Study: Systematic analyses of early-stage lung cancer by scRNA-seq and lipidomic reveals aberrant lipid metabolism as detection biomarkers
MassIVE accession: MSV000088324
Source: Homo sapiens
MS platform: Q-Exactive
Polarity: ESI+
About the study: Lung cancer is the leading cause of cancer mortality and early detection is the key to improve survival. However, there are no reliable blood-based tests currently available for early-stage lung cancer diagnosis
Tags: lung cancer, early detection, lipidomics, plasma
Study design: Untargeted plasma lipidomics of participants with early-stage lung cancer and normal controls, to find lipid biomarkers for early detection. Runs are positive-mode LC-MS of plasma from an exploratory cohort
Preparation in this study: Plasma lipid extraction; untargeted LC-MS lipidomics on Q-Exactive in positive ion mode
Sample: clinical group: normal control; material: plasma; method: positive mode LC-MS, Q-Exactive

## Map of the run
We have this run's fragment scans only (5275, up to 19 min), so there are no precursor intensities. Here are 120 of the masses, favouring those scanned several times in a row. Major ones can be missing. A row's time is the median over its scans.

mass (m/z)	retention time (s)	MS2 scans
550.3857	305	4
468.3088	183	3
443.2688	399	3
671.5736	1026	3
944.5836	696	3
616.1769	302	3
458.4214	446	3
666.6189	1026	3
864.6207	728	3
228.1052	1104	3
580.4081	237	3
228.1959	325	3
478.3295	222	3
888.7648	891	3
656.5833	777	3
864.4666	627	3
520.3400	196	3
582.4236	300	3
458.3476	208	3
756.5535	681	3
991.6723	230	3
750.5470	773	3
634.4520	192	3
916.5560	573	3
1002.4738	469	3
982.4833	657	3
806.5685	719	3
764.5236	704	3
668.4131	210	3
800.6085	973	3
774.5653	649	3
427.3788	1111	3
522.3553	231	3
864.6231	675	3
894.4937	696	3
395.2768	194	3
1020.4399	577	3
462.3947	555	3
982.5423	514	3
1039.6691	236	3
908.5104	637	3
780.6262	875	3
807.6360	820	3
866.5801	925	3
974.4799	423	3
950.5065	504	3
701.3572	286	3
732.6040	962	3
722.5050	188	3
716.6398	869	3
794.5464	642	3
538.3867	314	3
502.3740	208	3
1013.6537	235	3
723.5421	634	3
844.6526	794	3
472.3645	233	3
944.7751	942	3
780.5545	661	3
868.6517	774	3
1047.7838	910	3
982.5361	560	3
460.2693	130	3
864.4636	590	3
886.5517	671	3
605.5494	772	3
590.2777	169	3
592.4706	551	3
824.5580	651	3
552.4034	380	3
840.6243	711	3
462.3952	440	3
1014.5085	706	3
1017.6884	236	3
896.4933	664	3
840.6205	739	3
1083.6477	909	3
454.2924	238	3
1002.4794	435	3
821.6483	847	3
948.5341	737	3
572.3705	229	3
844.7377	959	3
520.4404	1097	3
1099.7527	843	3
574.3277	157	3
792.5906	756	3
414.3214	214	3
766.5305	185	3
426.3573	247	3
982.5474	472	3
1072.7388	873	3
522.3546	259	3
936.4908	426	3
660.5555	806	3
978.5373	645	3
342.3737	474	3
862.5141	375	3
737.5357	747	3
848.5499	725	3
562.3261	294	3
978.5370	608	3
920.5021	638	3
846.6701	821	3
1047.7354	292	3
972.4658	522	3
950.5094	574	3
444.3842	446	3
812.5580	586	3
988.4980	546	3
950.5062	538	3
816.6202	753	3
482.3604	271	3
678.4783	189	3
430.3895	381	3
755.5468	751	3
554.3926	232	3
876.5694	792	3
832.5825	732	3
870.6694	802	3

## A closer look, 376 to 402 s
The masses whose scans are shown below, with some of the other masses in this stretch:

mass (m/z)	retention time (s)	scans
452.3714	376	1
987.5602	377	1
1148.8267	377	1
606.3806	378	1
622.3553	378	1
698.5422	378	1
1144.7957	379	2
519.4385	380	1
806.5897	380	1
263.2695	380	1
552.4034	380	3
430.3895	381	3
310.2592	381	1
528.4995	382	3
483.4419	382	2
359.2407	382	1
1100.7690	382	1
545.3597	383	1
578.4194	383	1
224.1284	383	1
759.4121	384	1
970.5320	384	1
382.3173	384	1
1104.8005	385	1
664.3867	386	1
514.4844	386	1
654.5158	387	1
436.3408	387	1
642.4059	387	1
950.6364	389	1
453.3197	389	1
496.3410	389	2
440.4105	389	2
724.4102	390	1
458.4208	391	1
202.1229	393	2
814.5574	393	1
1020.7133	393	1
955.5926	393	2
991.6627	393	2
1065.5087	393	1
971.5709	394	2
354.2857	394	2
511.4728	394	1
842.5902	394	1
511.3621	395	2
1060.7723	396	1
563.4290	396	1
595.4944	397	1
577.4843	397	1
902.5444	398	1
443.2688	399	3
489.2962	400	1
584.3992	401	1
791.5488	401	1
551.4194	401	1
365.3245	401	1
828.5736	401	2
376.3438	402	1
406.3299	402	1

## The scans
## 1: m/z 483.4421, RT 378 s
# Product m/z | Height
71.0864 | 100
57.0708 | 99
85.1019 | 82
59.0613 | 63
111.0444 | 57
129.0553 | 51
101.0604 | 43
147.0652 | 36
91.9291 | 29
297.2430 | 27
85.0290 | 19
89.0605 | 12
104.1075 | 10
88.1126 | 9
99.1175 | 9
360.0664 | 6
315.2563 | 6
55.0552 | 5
Likely formula C30H58O4 ([M+H]+, ion C30H59O4+). (p = 0.97). Likely class: Fatty Acyls.
Peak formulas, by exact mass:
- 315.2563 C18H35O4+
- 297.2430 C18H33O3+
- 147.0652 C6H11O4+
- 129.0553 C6H9O3+
- 111.0444 C6H7O2+
- 101.0604 C5H9O2+
- 99.1175 C7H15+
- 85.1019 C6H13+
- 85.0290 C4H5O2+
- 71.0864 C5H11+
- 57.0708 C4H9+
- 55.0552 C4H7+
Structure candidates for C30H58O4 [M+H]+, most likely first:
- bis(10-methylundecyl) hexanedioate, CC(C)CCCCCCCCCOC(=O)CCCCC(=O)OCCCCCCCCCC(C)C: 0.24
- didodecyl hexanedioate, CCCCCCCCCCCCOC(=O)CCCCC(=O)OCCCCCCCCCCCC: 0.09
- bis(2-ethyldecyl) hexanedioate, CCCCCCCCC(CC)COC(=O)CCCCC(=O)OCC(CC)CCCCCCCC: 0.05
- bis(2-butyloctyl) hexanedioate, CCCCCCC(CCCC)COC(=O)CCCCC(=O)OCC(CCCC)CCCCCC: 0.04
- not listed: 0.58

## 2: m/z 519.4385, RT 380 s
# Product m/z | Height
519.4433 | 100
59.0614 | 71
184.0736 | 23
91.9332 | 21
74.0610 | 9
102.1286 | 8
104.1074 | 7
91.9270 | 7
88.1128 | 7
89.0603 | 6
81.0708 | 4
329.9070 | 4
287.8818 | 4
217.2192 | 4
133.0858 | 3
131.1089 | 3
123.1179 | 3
Low-mass fragments fit 104.1074 C5H14NO+, 102.1286 C6H16N+, 89.0603 C4H9O2+, 88.1128 C5H14N+, 81.0708 C6H9+, 74.0610 C3H8NO+, 59.0614 C2H7N2+.

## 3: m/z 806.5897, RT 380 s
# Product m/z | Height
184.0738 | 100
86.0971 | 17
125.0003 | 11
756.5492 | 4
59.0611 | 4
A weak lead: PC 35:1;O2, C43H84NO10P, [M+H]+. (p = 0.57).
Peak formulas, by exact mass:
- 184.0738 C5H15NO4P+
- 125.0003 C2H6O4P+
- 86.0971 C5H12N+

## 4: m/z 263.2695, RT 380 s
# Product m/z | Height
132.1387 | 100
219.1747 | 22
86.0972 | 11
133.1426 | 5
Best ion formula, uncertain: C14H35N2O2+. (p = 0.78).
Peak formulas, by exact mass:
- 132.1387 C7H18NO+
- 86.0972 C5H12N+

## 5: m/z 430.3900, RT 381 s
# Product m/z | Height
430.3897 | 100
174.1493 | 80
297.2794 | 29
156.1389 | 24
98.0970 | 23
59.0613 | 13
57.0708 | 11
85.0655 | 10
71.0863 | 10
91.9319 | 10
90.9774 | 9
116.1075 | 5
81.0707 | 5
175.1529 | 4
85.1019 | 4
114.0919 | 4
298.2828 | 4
Likely formula C25H51NO4 ([M+H]+, ion C25H52NO4+). (p = 0.96). Likely class: Fatty Acyls.
Peak formulas, by exact mass:
- 430.3897 C25H52NO4+ precursor
- 297.2794 C19H37O2+
- 174.1493 C9H20NO2+
- 156.1389 C9H18NO+
- 116.1075 C6H14NO+
- 114.0919 C6H12NO+
- 98.0970 C6H12N+
- 85.1019 C6H13+
- 85.0655 C5H9O+
- 81.0707 C6H9+
- 71.0863 C5H11+
- 57.0708 C4H9+
Structure candidates for C25H51NO4 [M+H]+, most likely first:
- CCCCCCCCCCCCCCCC(=O)OC(C)CN(CC(C)O)CC(C)O (in silico): 0.19
- not listed: 0.81

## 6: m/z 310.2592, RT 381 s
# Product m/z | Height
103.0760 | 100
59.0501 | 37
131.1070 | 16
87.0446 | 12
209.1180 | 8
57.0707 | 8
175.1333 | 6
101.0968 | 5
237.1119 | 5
Likely formula C15H32O5 ([M+NH4]+, ion C15H36NO5+). (p = 0.97). Likely class: Organooxygen compounds.
Peak formulas, by exact mass:
- 131.1070 C7H15O2+
- 103.0760 C5H11O2+
- 101.0968 C6H13O+
- 87.0446 C4H7O2+
- 59.0501 C3H7O+
- 57.0707 C4H9+
Structure candidates for C15H32O5 [M+NH4]+, most likely first:
- CCCCOCCOCCOCOCCOCCCC (in silico): 0.19
- not listed: 0.81

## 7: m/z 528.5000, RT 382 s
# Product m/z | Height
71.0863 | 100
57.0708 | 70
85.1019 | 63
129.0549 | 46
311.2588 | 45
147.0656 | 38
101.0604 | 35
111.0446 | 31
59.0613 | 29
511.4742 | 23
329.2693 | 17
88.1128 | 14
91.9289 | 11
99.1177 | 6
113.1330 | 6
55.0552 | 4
Likely formula C32H62O4 ([M+NH4]+, ion C32H66NO4+). (p = 0.99). Likely class: Fatty Acyls.
Peak formulas, by exact mass:
- 511.4742 C32H63O4+ loss of NH3
- 329.2693 C19H37O4+
- 147.0656 C6H11O4+
- 129.0549 C6H9O3+
- 113.1330 C8H17+
- 111.0446 C6H7O2+
- 101.0604 C5H9O2+
- 99.1177 C7H15+
- 85.1019 C6H13+
- 71.0863 C5H11+
- 57.0708 C4H9+
- 55.0552 C4H7+
Structure candidates for C32H62O4 [M+NH4]+, most likely first:
- bis(11-methyldodecyl) hexanedioate, CC(C)CCCCCCCCCCOC(=O)CCCCC(=O)OCCCCCCCCCCC(C)C: 0.23
- ditridecyl hexanedioate, CCCCCCCCCCCCCOC(=O)CCCCC(=O)OCCCCCCCCCCCCC: 0.06
- bis(3-butylnonyl) hexanedioate, CCCCCCC(CCCC)CCOC(=O)CCCCC(=O)OCCC(CCCC)CCCCCC: 0.05
- not listed: 0.66

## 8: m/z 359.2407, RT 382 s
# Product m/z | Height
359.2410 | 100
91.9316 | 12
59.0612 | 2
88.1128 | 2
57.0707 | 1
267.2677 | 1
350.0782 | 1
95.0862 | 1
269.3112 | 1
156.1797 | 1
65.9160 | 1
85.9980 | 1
The ion is C17H36NaO6+. This ion alone may not settle the call.

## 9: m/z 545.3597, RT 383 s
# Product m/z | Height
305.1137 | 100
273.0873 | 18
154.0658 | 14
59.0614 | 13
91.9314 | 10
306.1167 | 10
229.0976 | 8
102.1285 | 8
Low-mass fragments fit 102.1285 C6H16N+, 59.0614 C2H7N2+.

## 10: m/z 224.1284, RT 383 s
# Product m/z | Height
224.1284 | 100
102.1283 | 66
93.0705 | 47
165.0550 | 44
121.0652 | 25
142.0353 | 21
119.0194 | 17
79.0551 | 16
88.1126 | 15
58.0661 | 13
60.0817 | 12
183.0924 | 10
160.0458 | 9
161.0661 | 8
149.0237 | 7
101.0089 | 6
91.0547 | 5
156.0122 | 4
The ion is C12H18NO3+. (p = 1.00).
Peak formulas, by exact mass:
- 224.1284 C12H18NO3+ precursor
- 165.0550 C9H9O3+ loss of C3H9N
- 121.0652 C8H9O+
- 93.0705 C7H9+
- 91.0547 C7H7+
- 88.1126 C5H14N+
- 79.0551 C6H7+
- 60.0817 C3H10N+
- 58.0661 C3H8N+

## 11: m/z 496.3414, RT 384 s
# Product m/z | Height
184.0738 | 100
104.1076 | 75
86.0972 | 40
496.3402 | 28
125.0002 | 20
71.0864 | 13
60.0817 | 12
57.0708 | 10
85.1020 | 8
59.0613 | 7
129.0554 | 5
Level 3: LPC 16:0 | C24H50NO7P | [M+H]+.
Peak formulas, by exact mass:
- 496.3402 C24H51NO7P+ precursor
- 184.0738 C5H15NO4P+
- 129.0554 C6H9O3+
- 125.0002 C2H6O4P+
- 104.1076 C5H14NO+
- 86.0972 C5H12N+
- 85.1020 C6H13+
- 71.0864 C5H11+
- 60.0817 C3H10N+
- 57.0708 C4H9+

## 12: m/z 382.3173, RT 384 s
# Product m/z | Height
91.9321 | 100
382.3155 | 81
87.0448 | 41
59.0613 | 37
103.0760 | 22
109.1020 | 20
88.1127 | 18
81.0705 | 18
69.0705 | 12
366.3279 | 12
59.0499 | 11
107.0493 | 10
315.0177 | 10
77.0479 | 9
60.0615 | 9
Low-mass fragments fit 109.1020 C8H13+, 88.1127 C5H14N+, 87.0448 C4H7O2+, 81.0705 C6H9+, 69.0705 C5H9+, 59.0613 C2H7N2+, 59.0499 C3H7O+.

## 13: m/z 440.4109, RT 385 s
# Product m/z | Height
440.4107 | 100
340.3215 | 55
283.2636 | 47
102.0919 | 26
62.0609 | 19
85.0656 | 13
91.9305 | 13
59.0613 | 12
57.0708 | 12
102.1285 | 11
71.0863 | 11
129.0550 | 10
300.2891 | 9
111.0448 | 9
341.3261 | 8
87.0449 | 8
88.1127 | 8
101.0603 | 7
Likely formula C27H53NO3 ([M+H]+, ion C27H54NO3+). (p = 0.93).
Peak formulas, by exact mass:
- 440.4107 C27H54NO3+ precursor
- 340.3215 C21H42NO2+
- 300.2891 C18H38NO2+
- 283.2636 C18H35O2+
- 129.0550 C6H9O3+
- 111.0448 C6H7O2+
- 102.1285 C6H16N+
- 102.0919 C5H12NO+
- 101.0603 C5H9O2+
- 88.1127 C5H14N+
- 87.0449 C4H7O2+
- 85.0656 C5H9O+
- 71.0863 C5H11+
- 62.0609 C2H8NO+
- 57.0708 C4H9+
Structure candidates for C27H53NO3 [M+H]+, most likely first:
- CCCCCCCCCCCCCCCC(=O)OCCN1C(C)(C)CC(O)CC1(C)C (in silico): 0.20
- not listed: 0.80

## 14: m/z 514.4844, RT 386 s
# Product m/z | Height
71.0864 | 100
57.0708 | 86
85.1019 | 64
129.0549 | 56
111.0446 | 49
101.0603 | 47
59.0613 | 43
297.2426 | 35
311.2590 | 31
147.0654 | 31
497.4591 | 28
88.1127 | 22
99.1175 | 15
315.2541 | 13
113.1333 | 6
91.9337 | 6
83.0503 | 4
The ion is C31H64NO4+. (p = 1.00). Likely class: Fatty Acyls.
Peak formulas, by exact mass:
- 497.4591 C31H61O4+ loss of NH3
- 315.2541 C18H35O4+
- 147.0654 C6H11O4+
- 129.0549 C6H9O3+
- 113.1333 C8H17+
- 111.0446 C6H7O2+
- 101.0603 C5H9O2+
- 99.1175 C7H15+
- 85.1019 C6H13+
- 83.0503 C5H7O+
- 71.0864 C5H11+
- 57.0708 C4H9+

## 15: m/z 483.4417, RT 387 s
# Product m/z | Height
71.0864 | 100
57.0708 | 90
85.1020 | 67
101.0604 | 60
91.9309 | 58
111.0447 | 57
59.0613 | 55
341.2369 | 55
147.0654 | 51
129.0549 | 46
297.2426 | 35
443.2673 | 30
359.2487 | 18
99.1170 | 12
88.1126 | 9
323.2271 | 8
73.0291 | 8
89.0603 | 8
Likely formula C30H58O4 ([M+H]+, ion C30H59O4+). (p = 0.95). Likely class: Fatty Acyls.
Peak formulas, by exact mass:
- 297.2426 C18H33O3+
- 147.0654 C6H11O4+
- 129.0549 C6H9O3+
- 111.0447 C6H7O2+
- 101.0604 C5H9O2+
- 99.1170 C7H15+
- 85.1020 C6H13+
- 73.0291 C3H5O2+
- 71.0864 C5H11+
- 57.0708 C4H9+
Structure candidates for C30H58O4 [M+H]+, most likely first:
- bis(10-methylundecyl) hexanedioate, CC(C)CCCCCCCCCOC(=O)CCCCC(=O)OCCCCCCCCCC(C)C: 0.24
- didodecyl hexanedioate, CCCCCCCCCCCCOC(=O)CCCCC(=O)OCCCCCCCCCCCC: 0.09
- bis(2-ethyldecyl) hexanedioate, CCCCCCCCC(CC)COC(=O)CCCCC(=O)OCC(CC)CCCCCCCC: 0.05
- bis(2-butyloctyl) hexanedioate, CCCCCCC(CCCC)COC(=O)CCCCC(=O)OCC(CCCC)CCCCCC: 0.04
- not listed: 0.58

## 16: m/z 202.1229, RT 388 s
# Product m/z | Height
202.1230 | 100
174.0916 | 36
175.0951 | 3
Tentatively 6-ethoxy-2,4-dimethylquinoline, CCOc1ccc2nc(C)cc(C)c2c1 (C13H15NO, [M+H]+). (p = 0.66).
Peak formulas, by exact mass:
- 202.1230 C13H16NO+ precursor
- 174.0916 C11H12NO+ loss of C2H4
Structure candidates for C13H15NO [M+H]+, most likely first:
- 6-ethoxy-2,4-dimethylquinoline, CCOc1ccc2nc(C)cc(C)c2c1: 0.66
- not listed: 0.34

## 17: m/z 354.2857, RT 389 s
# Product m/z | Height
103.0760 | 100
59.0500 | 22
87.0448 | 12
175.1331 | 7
Likely formula C17H36O6 ([M+NH4]+, ion C17H40NO6+). (p = 0.95). Likely class: Organooxygen compounds.
Peak formulas, by exact mass:
- 175.1331 C9H19O3+
- 103.0760 C5H11O2+
- 87.0448 C4H7O2+
- 59.0500 C3H7O+
Structure candidates for C17H36O6 [M+NH4]+, most likely first:
- CCCCOCCOCCOCOCCOCCOCCCC: 0.42
- not listed: 0.58

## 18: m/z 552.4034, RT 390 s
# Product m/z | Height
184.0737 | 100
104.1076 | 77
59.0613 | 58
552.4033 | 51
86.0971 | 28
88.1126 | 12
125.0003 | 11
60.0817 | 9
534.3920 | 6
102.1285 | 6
[M+H]+ of LPC 20:0, C28H58NO7P (rule-based lipid annotation).
Peak formulas, by exact mass:
- 552.4033 C28H59NO7P+ precursor
- 534.3920 C28H57NO6P+ loss of H2O
- 184.0737 C5H15NO4P+
- 125.0003 C2H6O4P+
- 104.1076 C5H14NO+
- 102.1285 C6H16N+
- 88.1126 C5H14N+
- 86.0971 C5H12N+
- 60.0817 C3H10N+

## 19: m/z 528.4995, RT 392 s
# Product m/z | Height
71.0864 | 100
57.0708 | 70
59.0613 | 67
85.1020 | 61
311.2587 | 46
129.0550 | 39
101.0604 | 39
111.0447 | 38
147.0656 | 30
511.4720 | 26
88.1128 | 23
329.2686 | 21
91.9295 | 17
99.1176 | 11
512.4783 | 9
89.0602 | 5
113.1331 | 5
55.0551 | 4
The ion is C32H66NO4+. (p = 0.95). Likely class: Fatty Acyls.
Peak formulas, by exact mass:
- 511.4720 C32H63O4+ loss of NH3
- 329.2686 C19H37O4+
- 147.0656 C6H11O4+
- 129.0550 C6H9O3+
- 113.1331 C8H17+
- 111.0447 C6H7O2+
- 101.0604 C5H9O2+
- 99.1176 C7H15+
- 85.1020 C6H13+
- 71.0864 C5H11+
- 57.0708 C4H9+
- 55.0551 C4H7+

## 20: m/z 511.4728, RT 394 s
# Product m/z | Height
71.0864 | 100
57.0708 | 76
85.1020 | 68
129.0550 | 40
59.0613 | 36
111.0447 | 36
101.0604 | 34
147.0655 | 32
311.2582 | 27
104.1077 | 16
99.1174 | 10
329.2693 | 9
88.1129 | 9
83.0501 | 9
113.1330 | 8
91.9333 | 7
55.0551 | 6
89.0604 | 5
The ion is C32H63O4+. (p = 0.99). Likely class: Fatty Acyls.
Peak formulas, by exact mass:
- 329.2693 C19H37O4+
- 311.2582 C19H35O3+
- 147.0655 C6H11O4+
- 129.0550 C6H9O3+
- 113.1330 C8H17+
- 111.0447 C6H7O2+
- 101.0604 C5H9O2+
- 99.1174 C7H15+
- 85.1020 C6H13+
- 83.0501 C5H7O+
- 71.0864 C5H11+
- 57.0708 C4H9+
- 55.0551 C4H7+

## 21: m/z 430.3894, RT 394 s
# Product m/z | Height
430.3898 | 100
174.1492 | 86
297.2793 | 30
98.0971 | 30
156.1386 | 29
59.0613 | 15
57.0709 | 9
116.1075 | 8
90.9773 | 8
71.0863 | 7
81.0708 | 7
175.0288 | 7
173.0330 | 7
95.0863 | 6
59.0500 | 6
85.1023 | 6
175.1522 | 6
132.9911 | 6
Likely formula C25H51NO4 ([M+H]+, ion C25H52NO4+). (p = 0.96). Likely class: Fatty Acyls.
Peak formulas, by exact mass:
- 430.3898 C25H52NO4+ precursor
- 297.2793 C19H37O2+
- 174.1492 C9H20NO2+
- 156.1386 C9H18NO+
- 116.1075 C6H14NO+
- 98.0971 C6H12N+
- 95.0863 C7H11+
- 85.1023 C6H13+
- 81.0708 C6H9+
- 71.0863 C5H11+
- 59.0500 C3H7O+
- 57.0709 C4H9+
Structure candidates for C25H51NO4 [M+H]+, most likely first:
- CCCCCCCCCCCCCCCC(=O)OC(C)CN(CC(C)O)CC(C)O (in silico): 0.19
- not listed: 0.81

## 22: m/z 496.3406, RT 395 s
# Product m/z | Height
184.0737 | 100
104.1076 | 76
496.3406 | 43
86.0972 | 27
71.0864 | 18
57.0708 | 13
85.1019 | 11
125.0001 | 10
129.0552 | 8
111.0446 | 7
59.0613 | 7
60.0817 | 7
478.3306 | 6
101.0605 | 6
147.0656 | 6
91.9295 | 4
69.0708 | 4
Fragments are those of a lysophosphatidylcholine. Mass fits LPC 16:0, C24H50NO7P, as [M+H]+.
Peak formulas, by exact mass:
- 496.3406 C24H51NO7P+ precursor
- 478.3306 C24H49NO6P+ loss of H2O
- 184.0737 C5H15NO4P+
- 147.0656 C6H11O4+
- 129.0552 C6H9O3+
- 125.0001 C2H6O4P+
- 111.0446 C6H7O2+
- 104.1076 C5H14NO+
- 101.0605 C5H9O2+
- 86.0972 C5H12N+
- 85.1019 C6H13+
- 71.0864 C5H11+
- 69.0708 C5H9+
- 60.0817 C3H10N+
- 57.0708 C4H9+

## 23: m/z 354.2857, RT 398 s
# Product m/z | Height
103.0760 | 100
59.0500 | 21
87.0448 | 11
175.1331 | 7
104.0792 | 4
Likely formula C17H36O6 ([M+NH4]+, ion C17H40NO6+). (p = 0.95). Likely class: Organooxygen compounds.
Peak formulas, by exact mass:
- 175.1331 C9H19O3+
- 103.0760 C5H11O2+
- 87.0448 C4H7O2+
- 59.0500 C3H7O+
Structure candidates for C17H36O6 [M+NH4]+, most likely first:
- CCCCOCCOCCOCOCCOCCOCCCC: 0.42
- not listed: 0.58

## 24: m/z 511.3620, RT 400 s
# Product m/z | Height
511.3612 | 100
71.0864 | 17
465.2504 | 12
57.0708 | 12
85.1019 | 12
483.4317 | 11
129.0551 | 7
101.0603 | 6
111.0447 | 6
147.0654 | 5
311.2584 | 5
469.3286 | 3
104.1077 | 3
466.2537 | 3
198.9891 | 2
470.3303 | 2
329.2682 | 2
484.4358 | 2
Low-mass fragments fit 104.1077 C5H14NO+, 85.1019 C6H13+, 71.0864 C5H11+, 57.0708 C4H9+. Often a marker: 104.1077 (choline); isomers are possible.

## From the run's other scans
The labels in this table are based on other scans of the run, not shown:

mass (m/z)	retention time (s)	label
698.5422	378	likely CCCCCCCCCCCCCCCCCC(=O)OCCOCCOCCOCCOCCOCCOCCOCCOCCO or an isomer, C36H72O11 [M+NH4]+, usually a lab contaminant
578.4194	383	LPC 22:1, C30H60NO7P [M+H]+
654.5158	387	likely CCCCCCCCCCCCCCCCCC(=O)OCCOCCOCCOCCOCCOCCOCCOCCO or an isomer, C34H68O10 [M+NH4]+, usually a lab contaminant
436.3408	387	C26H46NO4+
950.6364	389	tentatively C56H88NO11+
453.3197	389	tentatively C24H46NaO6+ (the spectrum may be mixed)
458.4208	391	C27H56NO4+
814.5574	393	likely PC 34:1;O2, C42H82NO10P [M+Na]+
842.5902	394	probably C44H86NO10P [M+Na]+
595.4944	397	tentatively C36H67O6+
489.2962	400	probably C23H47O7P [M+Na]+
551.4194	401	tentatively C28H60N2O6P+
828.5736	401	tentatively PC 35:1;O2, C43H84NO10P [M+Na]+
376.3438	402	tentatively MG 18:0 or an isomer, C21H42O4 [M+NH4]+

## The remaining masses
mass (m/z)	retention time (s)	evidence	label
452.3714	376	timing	probably [M+Na]+ of the molecule that gives 430.3895 (C25H51NO4)
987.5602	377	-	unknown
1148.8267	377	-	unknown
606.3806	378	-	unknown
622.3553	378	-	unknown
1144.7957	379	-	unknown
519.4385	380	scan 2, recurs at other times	unknown (perhaps background, or a peak's tail)
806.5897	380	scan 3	tentatively PC 35:1;O2, C43H84NO10P [M+H]+
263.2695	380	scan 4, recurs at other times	tentatively C14H35N2O2+ (perhaps background, or a peak's tail)
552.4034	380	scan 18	LPC 20:0, C28H58NO7P [M+H]+
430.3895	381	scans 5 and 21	probably C25H51NO4 [M+H]+
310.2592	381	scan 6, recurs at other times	probably C15H32O5 [M+NH4]+ (perhaps background, or a peak's tail)
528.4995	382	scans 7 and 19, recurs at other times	probably C32H62O4 [M+NH4]+ (perhaps background, or a peak's tail)
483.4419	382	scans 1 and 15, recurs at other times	probably C30H58O4 [M+H]+ (perhaps background, or a peak's tail)
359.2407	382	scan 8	probably C17H36NaO6+
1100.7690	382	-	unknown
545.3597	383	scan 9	unknown
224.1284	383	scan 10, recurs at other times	C12H18NO3+ (perhaps background, or a peak's tail)
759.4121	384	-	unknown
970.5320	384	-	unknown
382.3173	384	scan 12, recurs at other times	unknown (perhaps background, or a peak's tail)
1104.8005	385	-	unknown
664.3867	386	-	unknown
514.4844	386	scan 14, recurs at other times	C31H64NO4+ (perhaps background, or a peak's tail)
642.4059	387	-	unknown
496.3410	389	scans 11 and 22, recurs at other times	LPC 16:0, C24H50NO7P [M+H]+ (perhaps background, or a peak's tail)
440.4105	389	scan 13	probably C27H53NO3 [M+H]+
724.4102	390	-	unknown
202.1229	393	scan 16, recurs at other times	tentatively 6-ethoxy-2,4-dimethylquinoline, C13H15NO [M+H]+ (perhaps background, or a peak's tail)
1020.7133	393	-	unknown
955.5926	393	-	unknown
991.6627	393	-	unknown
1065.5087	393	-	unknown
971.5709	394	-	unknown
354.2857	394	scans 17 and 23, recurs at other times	probably C17H36O6 [M+NH4]+ (perhaps background, or a peak's tail)
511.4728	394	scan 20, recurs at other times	C32H63O4+ (perhaps background, or a peak's tail)
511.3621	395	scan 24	unknown
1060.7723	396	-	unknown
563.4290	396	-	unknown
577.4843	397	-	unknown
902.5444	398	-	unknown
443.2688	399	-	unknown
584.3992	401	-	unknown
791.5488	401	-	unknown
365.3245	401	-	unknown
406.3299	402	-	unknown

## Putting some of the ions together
- At 381 s, 2 masses probably come from one molecule, C25H51NO4: 430.3895 [M+H]+ and 452.3714 [M+Na]+.